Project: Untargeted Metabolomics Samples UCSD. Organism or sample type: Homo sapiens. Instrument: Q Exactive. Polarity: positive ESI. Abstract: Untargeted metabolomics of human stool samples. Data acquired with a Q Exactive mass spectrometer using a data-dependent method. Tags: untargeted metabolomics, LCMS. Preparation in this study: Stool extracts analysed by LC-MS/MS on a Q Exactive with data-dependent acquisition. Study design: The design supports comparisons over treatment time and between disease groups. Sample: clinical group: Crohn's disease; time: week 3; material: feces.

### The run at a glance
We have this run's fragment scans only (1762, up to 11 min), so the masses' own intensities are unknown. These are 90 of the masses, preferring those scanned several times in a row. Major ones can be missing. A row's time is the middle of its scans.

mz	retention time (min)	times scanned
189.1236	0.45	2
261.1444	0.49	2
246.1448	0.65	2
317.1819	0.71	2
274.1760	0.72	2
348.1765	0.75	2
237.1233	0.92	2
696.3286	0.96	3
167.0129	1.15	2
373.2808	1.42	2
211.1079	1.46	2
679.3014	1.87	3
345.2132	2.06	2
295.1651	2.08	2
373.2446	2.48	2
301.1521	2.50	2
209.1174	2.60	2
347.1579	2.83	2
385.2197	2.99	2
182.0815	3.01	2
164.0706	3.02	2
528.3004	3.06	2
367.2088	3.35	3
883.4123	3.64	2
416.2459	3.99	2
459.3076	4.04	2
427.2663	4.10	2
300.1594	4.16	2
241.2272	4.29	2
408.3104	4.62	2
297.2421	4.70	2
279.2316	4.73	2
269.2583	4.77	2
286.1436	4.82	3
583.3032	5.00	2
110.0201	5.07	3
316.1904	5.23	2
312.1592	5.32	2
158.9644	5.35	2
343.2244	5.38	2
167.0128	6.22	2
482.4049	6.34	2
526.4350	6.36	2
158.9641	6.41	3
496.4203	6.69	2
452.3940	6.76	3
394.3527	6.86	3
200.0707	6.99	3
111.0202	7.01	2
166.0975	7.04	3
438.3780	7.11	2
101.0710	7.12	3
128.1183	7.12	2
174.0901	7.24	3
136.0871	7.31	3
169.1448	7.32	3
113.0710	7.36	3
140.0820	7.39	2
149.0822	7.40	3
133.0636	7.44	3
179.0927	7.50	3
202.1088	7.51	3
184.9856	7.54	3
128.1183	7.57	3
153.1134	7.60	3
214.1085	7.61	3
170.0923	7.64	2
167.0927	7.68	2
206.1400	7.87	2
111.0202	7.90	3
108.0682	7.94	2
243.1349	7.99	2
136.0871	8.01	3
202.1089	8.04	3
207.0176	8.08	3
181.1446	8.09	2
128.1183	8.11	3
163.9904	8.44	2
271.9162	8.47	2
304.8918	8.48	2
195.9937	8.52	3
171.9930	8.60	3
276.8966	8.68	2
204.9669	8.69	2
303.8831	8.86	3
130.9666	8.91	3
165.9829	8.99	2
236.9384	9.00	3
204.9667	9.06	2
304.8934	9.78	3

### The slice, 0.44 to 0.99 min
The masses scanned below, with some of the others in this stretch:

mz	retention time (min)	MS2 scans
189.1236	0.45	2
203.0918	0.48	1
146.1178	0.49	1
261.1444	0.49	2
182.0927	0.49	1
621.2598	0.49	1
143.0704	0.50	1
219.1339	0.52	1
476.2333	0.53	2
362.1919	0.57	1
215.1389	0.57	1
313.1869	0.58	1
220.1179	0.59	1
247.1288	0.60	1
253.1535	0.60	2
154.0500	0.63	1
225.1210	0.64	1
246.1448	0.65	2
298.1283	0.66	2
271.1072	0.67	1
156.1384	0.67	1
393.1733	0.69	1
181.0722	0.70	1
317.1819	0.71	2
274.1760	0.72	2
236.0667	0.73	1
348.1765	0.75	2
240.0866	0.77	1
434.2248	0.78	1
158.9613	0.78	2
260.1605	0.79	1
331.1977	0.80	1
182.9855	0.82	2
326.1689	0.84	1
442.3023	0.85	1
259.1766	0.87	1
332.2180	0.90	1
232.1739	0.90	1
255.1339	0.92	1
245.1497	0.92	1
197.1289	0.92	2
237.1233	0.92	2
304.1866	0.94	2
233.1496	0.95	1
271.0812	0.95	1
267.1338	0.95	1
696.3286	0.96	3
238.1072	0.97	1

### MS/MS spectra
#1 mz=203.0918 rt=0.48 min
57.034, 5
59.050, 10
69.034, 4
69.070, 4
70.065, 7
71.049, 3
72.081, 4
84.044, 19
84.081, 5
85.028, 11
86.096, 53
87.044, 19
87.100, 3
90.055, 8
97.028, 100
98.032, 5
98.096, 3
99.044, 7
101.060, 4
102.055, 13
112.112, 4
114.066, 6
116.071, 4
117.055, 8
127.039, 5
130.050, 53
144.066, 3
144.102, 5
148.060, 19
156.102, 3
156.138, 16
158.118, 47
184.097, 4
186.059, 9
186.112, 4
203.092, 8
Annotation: By mass alone: 148.060 C5H10NO4+, 130.050 C5H8NO3+, 127.039 C6H7O3+, 117.055 C5H9O3+, 114.066 C4H8N3O+, 99.044 C5H7O2+, 97.028 C5H5O2+, 87.044 C4H7O2+, 85.028 C4H5O2+, 84.081 C5H10N+, 84.044 C4H6NO+, 70.065 C4H8N+, 59.050 C3H7O+.

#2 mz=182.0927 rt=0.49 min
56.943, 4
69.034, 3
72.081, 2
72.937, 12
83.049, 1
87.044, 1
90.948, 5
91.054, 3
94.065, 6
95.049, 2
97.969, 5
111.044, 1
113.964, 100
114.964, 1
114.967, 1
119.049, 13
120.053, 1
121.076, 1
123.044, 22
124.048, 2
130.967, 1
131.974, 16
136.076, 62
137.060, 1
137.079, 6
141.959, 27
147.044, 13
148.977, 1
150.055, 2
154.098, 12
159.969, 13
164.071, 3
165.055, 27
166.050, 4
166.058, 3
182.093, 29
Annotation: Neutral losses: CO to 154.098. By mass alone: 154.098 C7H12N3O+, 136.076 C8H10NO+, 123.044 C7H7O2+, 94.065 C6H8N+.

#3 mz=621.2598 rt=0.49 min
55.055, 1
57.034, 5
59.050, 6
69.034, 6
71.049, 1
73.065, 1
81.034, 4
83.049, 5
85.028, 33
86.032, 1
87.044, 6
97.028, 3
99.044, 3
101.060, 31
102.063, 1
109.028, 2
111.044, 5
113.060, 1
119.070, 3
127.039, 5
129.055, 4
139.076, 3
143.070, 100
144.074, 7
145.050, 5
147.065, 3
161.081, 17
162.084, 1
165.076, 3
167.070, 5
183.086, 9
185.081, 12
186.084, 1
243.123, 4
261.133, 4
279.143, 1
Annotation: Best ion formula, uncertain: C24H45O18+.
Assigned peaks: 57.034 C3H5O+ | 59.050 C3H7O+ | 69.034 C4H5O+ | 81.034 C5H5O+ | 83.049 C5H7O+ | 85.028 C4H5O2+ | 87.044 C4H7O2+ | 101.060 C5H9O2+ | 111.044 C6H7O2+ | 127.039 C6H7O3+ | 129.055 C6H9O3+ | 143.070 C7H11O3+ | 145.050 C6H9O4+ | 161.081 C7H13O4+ | 167.070 C9H11O3+ | 183.086 C6H15O6+ | 185.081 C9H13O4+

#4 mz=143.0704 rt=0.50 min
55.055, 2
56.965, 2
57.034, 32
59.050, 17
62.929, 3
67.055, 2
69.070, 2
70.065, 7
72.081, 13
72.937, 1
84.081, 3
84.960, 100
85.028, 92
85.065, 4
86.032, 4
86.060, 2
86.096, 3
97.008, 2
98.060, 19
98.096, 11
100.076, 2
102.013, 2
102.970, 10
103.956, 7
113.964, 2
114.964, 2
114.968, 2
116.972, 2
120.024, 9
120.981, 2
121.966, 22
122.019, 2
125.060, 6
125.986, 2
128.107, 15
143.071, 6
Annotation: Best ion formula, uncertain: C7H11O3+. This ion alone may not settle the call. Much of the strong signal is not assigned to this ion.

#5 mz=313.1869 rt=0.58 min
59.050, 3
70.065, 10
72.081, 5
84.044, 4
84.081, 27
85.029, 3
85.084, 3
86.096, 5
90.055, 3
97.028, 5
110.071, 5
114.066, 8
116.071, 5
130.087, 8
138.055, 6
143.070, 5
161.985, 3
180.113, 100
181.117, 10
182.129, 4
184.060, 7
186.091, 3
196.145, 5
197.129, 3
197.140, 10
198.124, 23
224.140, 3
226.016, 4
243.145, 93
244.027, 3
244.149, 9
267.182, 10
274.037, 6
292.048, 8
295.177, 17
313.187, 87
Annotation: C14H25N4O4+; most likely C14H24N4O4 as [M+H]+. No structure assigned. Class: Carboxylic acids and derivatives.
Assigned peaks: 70.065 C4H8N+ | 72.081 C4H10N+ | 84.044 C4H6NO+ | 84.081 C5H10N+ | 86.096 C5H12N+ | 97.028 C5H5O2+ | 110.071 C5H8N3+ | 114.066 C4H8N3O+ | 116.071 C5H10NO2+ | 130.087 C6H12NO2+ | 138.055 C7H8NO2+ | 143.070 C7H11O3+ | 180.113 C9H14N3O+ | 182.129 C9H16N3O+ | 184.060 C8H10NO4+ | 196.145 C10H18N3O+ | 197.140 C9H17N4O+ | 198.124 C9H16N3O2+ | 243.145 C10H19N4O3+ | 267.182 C13H23N4O2+ | 295.177 C14H23N4O3+ | 313.187 precursor

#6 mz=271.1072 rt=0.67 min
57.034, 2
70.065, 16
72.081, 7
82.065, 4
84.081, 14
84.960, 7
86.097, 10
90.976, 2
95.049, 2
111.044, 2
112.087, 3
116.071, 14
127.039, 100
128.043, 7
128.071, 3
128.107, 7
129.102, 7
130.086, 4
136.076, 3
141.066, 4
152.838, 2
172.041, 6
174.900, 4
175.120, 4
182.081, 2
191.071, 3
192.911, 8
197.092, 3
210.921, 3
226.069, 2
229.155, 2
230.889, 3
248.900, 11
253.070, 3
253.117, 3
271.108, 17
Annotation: Formula candidates: C15H15N2O3+ 0.54. Top candidate: [M+H]+ of C15H14N2O3. Under C15H15N2O3+: assigned ions: 141.066 C6H9N2O2+, 127.039 C6H7O3+, 116.071 C5H10NO2+, 84.081 C5H10N+, 82.065 C5H8N+, 70.065 C4H8N+.

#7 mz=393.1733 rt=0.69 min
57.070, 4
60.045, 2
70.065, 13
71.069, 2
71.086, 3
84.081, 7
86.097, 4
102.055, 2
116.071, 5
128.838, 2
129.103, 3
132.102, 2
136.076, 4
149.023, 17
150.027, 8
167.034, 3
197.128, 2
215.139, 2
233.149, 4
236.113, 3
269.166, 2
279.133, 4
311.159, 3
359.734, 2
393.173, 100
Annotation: By mass alone: 136.076 C8H10NO+, 132.102 C6H14NO2+, 129.103 C6H13N2O+, 116.071 C5H10NO2+, 102.055 C4H8NO2+, 86.097 C5H12N+, 84.081 C5H10N+, 71.086 C5H11+, 70.065 C4H8N+, 60.045 C2H6NO+, 57.070 C4H9+.

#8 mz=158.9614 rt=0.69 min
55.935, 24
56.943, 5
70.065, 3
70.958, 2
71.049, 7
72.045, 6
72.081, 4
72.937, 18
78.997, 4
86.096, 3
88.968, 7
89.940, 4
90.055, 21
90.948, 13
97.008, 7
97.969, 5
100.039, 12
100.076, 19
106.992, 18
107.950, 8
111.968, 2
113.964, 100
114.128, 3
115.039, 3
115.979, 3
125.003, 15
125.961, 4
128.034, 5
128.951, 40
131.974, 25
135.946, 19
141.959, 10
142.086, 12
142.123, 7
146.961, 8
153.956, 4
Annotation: Likely salt cluster ion.

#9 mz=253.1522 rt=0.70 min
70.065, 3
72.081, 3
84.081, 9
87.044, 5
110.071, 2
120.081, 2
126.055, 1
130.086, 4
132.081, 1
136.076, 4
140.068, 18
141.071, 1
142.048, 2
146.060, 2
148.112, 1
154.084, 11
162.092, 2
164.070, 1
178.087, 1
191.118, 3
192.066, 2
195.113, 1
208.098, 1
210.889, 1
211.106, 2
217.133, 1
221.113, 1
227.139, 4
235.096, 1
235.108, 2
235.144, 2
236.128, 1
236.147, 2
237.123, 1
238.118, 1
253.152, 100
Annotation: C11H22N2NaO3+; most likely C11H22N2O3 as [M+Na]+. No structure assigned. Class: Carboxylic acids and derivatives.
Assigned peaks: 70.065 C4H8N+ | 72.081 C4H10N+ | 84.081 C5H10N+ | 87.044 C4H7O2+ | 120.081 C8H10N+ | 126.055 C6H8NO2+ | 130.086 C6H12NO2+ | 132.081 C9H10N+ | 136.076 C8H10NO+ | 140.068 C5H11NNaO2+ | 142.048 C4H9NNaO3+ | 148.112 C10H14N+ | 154.084 C6H13NNaO2+ | 162.092 C10H12NO+ | 211.106 C8H16N2NaO3+ | 253.152 precursor
Candidates for C11H22N2O3 [M+Na]+, with the chance of each: Leucylvaline, CC(C)CC(N)C(=O)NC(C(=O)O)C(C)C 0.05 | 3-methyl-2-(pentylcarbamoylamino)butanoic acid, CCCCCNC(=O)NC(C(=O)O)C(C)C 0.04 | Valylleucine, CC(C)CC(NC(=O)C(N)C(C)C)C(=O)O 0.03 | other 0.88

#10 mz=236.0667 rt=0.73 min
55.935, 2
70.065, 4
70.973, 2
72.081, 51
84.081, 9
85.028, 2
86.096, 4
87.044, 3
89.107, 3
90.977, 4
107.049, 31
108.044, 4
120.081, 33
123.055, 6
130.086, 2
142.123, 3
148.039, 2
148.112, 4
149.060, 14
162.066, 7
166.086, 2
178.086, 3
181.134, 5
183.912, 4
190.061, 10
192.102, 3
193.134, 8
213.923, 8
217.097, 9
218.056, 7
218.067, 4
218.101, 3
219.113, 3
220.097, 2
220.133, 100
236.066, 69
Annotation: Best ion formula, uncertain: C10H10N3O4+. A better scan would help confirm this.

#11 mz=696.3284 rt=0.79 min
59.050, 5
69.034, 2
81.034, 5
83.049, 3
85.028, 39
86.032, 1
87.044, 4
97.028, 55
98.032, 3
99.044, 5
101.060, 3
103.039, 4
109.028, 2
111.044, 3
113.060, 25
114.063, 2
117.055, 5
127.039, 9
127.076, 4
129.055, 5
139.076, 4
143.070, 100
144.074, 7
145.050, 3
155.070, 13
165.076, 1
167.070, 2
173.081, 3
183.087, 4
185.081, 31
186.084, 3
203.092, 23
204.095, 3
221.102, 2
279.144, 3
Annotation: C27H54NO19+; most likely C27H50O19 as [M+NH4]+. No structure assigned.
Assigned peaks: 59.050 C3H7O+ | 81.034 C5H5O+ | 85.028 C4H5O2+ | 87.044 C4H7O2+ | 97.028 C5H5O2+ | 99.044 C5H7O2+ | 113.060 C6H9O2+ | 117.055 C5H9O3+ | 127.039 C6H7O3+ | 129.055 C6H9O3+ | 139.076 C8H11O2+ | 143.070 C7H11O3+ | 155.070 C8H11O3+ | 185.081 C9H13O4+ | 203.092 C9H15O5+

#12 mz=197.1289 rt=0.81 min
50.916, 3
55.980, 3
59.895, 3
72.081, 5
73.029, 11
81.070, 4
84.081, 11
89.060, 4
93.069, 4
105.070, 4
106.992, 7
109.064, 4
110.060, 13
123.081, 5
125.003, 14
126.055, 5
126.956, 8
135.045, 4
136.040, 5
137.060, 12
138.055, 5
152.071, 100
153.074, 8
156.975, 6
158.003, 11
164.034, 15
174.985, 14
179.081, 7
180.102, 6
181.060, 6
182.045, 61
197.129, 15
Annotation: Best ion formula, uncertain: C10H17N2O2+.
Assigned peaks: 72.081 C4H10N+ | 73.029 C3H5O2+ | 81.070 C6H9+ | 84.081 C5H10N+ | 109.064 C7H9O+ | 110.060 C6H8NO+ | 123.081 C8H11O+ | 126.055 C6H8NO2+ | 137.060 C8H9O2+ | 138.055 C7H8NO2+ | 152.071 C8H10NO2+ | 180.102 C10H14NO2+ | 197.129 precursor
Candidates for C10H13NO2 [M+NH4]+, with the chance of each: Salsolinol, CC1NCCc2cc(O)c(O)cc21 0.36 | 3,4-Methylenedioxyamphetamine (MDA), CC(N)Cc1ccc2c(c1)OCO2 0.03 | other 0.61

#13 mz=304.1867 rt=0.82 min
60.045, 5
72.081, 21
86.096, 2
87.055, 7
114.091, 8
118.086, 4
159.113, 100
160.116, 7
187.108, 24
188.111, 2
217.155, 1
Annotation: Tentatively Ser-Val-Val, CC(C)C(NC(=O)C(NC(=O)C(N)CO)C(C)C)C(=O)O or a related isomer (C13H25N3O5, [M+H]+).
Assigned peaks: 60.045 C2H6NO+ | 72.081 C4H10N+ | 87.055 C3H7N2O+ | 114.091 C6H12NO+ | 118.086 C5H12NO2+ | 159.113 C7H15N2O2+ | 187.108 C8H15N2O3+

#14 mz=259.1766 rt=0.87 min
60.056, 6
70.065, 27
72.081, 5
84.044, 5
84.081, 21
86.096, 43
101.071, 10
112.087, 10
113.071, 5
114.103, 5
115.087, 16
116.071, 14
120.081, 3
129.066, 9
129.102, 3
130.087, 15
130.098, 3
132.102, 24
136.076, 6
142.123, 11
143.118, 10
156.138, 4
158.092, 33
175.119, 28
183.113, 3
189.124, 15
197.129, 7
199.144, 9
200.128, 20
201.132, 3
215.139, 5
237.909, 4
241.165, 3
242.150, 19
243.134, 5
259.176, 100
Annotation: Tentatively Arg-C5:0, CCCCC(=O)NC(CCCNC(=N)N)C(=O)O or a related isomer (C11H22N4O3, [M+H]+). The candidate was generated in silico.
Assigned peaks: 70.065 C4H8N+ | 72.081 C4H10N+ | 84.044 C4H6NO+ | 84.081 C5H10N+ | 86.096 C5H12N+ | 101.071 C4H9N2O+ | 112.087 C5H10N3+ | 113.071 C5H9N2O+ | 114.103 C5H12N3+ | 115.087 C5H11N2O+ | 116.071 C5H10NO2+ | 120.081 C8H10N+ | 129.066 C5H9N2O2+ | 129.102 C6H13N2O+ | 130.087 C6H12NO2+ | 130.098 C5H12N3O+ | 132.102 C6H14NO2+ | 136.076 C8H10NO+ | 142.123 C8H16NO+ | 143.118 C7H15N2O+ | 156.138 C9H18NO+ | 158.092 C6H12N3O2+ | 175.119 C6H15N4O2+ | 183.113 C9H15N2O2+ | 189.124 C8H17N2O3+ | 197.129 C10H17N2O2+ | 199.144 C10H19N2O2+ | 200.128 C10H18NO3+ | 215.139 C10H19N2O3+ | 241.165 C11H21N4O2+ | 242.150 C11H20N3O3+ | 259.176 precursor

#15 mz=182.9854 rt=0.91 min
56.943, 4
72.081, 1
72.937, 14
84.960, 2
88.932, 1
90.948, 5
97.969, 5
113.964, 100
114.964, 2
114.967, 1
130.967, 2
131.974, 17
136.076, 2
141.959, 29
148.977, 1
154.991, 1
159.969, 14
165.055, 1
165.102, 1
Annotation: Likely inorganic or metal-containing ion.

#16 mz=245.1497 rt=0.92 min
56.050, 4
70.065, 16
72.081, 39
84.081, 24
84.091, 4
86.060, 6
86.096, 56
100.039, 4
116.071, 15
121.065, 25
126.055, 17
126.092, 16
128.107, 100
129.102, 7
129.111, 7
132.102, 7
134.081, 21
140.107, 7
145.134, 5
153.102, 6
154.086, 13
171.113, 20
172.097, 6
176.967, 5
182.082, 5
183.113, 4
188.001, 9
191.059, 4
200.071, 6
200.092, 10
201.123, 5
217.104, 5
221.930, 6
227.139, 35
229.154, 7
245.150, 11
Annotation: C11H21N2O4+; most likely C11H20N2O4 as [M+H]+. No structure assigned.
Assigned peaks: 56.050 C3H6N+ | 70.065 C4H8N+ | 72.081 C4H10N+ | 84.081 C5H10N+ | 86.060 C4H8NO+ | 86.096 C5H12N+ | 100.039 C4H6NO2+ | 116.071 C5H10NO2+ | 121.065 C8H9O+ | 126.055 C6H8NO2+ | 126.092 C7H12NO+ | 128.107 C7H14NO+ | 129.102 C6H13N2O+ | 132.102 C6H14NO2+ | 134.081 C5H12NO3+ | 140.107 C8H14NO+ | 145.134 C7H17N2O+ | 153.102 C8H13N2O+ | 154.086 C8H12NO2+ | 171.113 C8H15N2O2+ | 172.097 C8H14NO3+ | 182.082 C9H12NO3+ | 183.113 C9H15N2O2+ | 200.092 C9H14NO4+ | 201.123 C9H17N2O3+ | 227.139 C11H19N2O3+ | 245.150 precursor

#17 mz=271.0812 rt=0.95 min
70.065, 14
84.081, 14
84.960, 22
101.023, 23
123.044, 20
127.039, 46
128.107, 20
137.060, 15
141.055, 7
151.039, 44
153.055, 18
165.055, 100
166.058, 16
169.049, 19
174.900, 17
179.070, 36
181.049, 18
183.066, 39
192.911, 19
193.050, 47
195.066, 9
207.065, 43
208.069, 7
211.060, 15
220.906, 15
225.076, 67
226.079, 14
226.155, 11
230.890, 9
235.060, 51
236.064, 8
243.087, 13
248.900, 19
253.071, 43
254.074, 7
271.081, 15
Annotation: Formula C12H14O7 ([M+H]+), rings plus double bonds: 6. No structure assigned.
Assigned peaks: 101.023 C4H5O3+ | 123.044 C7H7O2+ | 127.039 C6H7O3+ | 137.060 C8H9O2+ | 141.055 C7H9O3+ | 151.039 C8H7O3+ | 153.055 C8H9O3+ | 165.055 C9H9O3+ | 169.049 C8H9O4+ | 179.070 C10H11O3+ | 181.049 C9H9O4+ | 183.066 C9H11O4+ | 193.050 C10H9O4+ | 195.066 C10H11O4+ | 207.065 C11H11O4+ | 211.060 C10H11O5+ | 225.076 C11H13O5+ | 235.060 C12H11O5+ | 243.087 C11H15O6+ | 253.071 C12H13O6+ | 271.081 precursor

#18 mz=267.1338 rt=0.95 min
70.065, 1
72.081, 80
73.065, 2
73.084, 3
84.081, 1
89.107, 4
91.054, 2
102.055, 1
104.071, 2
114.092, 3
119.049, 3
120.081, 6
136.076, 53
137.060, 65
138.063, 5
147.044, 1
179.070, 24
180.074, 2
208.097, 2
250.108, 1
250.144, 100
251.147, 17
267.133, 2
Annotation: C13H19N2O4+; most likely C13H18N2O4 as [M+H]+. No structure assigned.
Assigned peaks: 72.081 C4H10N+ | 120.081 C8H10N+ | 136.076 C8H10NO+ | 137.060 C8H9O2+ | 179.070 C10H11O3+ | 267.133 precursor

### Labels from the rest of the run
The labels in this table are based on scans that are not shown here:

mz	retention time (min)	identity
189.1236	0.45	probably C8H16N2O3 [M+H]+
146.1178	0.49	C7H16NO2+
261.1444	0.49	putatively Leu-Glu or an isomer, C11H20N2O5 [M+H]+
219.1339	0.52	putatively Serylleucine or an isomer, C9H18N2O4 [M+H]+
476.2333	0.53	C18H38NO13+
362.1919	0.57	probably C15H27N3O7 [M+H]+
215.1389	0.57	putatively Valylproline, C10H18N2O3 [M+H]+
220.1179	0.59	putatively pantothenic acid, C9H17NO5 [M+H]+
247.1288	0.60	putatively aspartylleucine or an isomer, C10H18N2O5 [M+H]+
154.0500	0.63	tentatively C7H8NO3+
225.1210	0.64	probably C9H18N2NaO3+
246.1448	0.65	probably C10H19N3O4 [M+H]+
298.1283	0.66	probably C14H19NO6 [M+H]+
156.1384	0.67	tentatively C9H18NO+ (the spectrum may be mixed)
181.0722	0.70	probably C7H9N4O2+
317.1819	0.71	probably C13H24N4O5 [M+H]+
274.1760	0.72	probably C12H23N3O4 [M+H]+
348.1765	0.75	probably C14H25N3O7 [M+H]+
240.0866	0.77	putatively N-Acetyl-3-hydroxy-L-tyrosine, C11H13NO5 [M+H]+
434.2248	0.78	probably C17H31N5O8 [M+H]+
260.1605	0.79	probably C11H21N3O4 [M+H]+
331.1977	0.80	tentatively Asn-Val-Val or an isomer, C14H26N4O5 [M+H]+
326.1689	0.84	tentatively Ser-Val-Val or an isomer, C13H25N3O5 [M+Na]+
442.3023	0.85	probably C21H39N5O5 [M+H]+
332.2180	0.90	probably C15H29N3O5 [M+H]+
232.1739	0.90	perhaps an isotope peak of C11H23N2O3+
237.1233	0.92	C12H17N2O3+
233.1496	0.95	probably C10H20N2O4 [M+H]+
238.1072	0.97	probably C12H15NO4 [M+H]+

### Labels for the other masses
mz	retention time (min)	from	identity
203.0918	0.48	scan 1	not assigned
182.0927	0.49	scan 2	not assigned
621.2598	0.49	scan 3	tentatively C24H45O18+
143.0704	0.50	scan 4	tentatively C7H11O3+ (the spectrum may be mixed)
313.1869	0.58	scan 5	probably C14H24N4O4 [M+H]+
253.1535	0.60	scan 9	probably C11H22N2O3 [M+Na]+
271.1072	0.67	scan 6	not assigned
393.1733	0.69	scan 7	not assigned
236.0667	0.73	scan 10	tentatively C10H10N3O4+
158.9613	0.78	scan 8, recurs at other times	probably a salt cluster ion (perhaps background, or a peak's tail)
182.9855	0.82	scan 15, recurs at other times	probably an inorganic or metal-containing ion (perhaps background, or a peak's tail)
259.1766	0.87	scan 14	tentatively Arg-C5:0 or an isomer, C11H22N4O3 [M+H]+
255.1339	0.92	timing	probably [M+NH4]+ of the molecule that gives 238.1072 (C12H15NO4)
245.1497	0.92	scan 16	probably C11H20N2O4 [M+H]+
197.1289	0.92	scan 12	tentatively C10H17N2O2+
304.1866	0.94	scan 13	tentatively Ser-Val-Val or an isomer, C13H25N3O5 [M+H]+
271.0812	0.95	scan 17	probably C12H14O7 [M+H]+
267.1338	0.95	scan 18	probably C13H18N2O4 [M+H]+
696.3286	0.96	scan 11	probably C27H50O19 [M+NH4]+

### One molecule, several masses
- At 0.97 min, 2 masses probably come from one molecule, C12H15NO4: 238.1072 [M+H]+ and 255.1339 [M+NH4]+.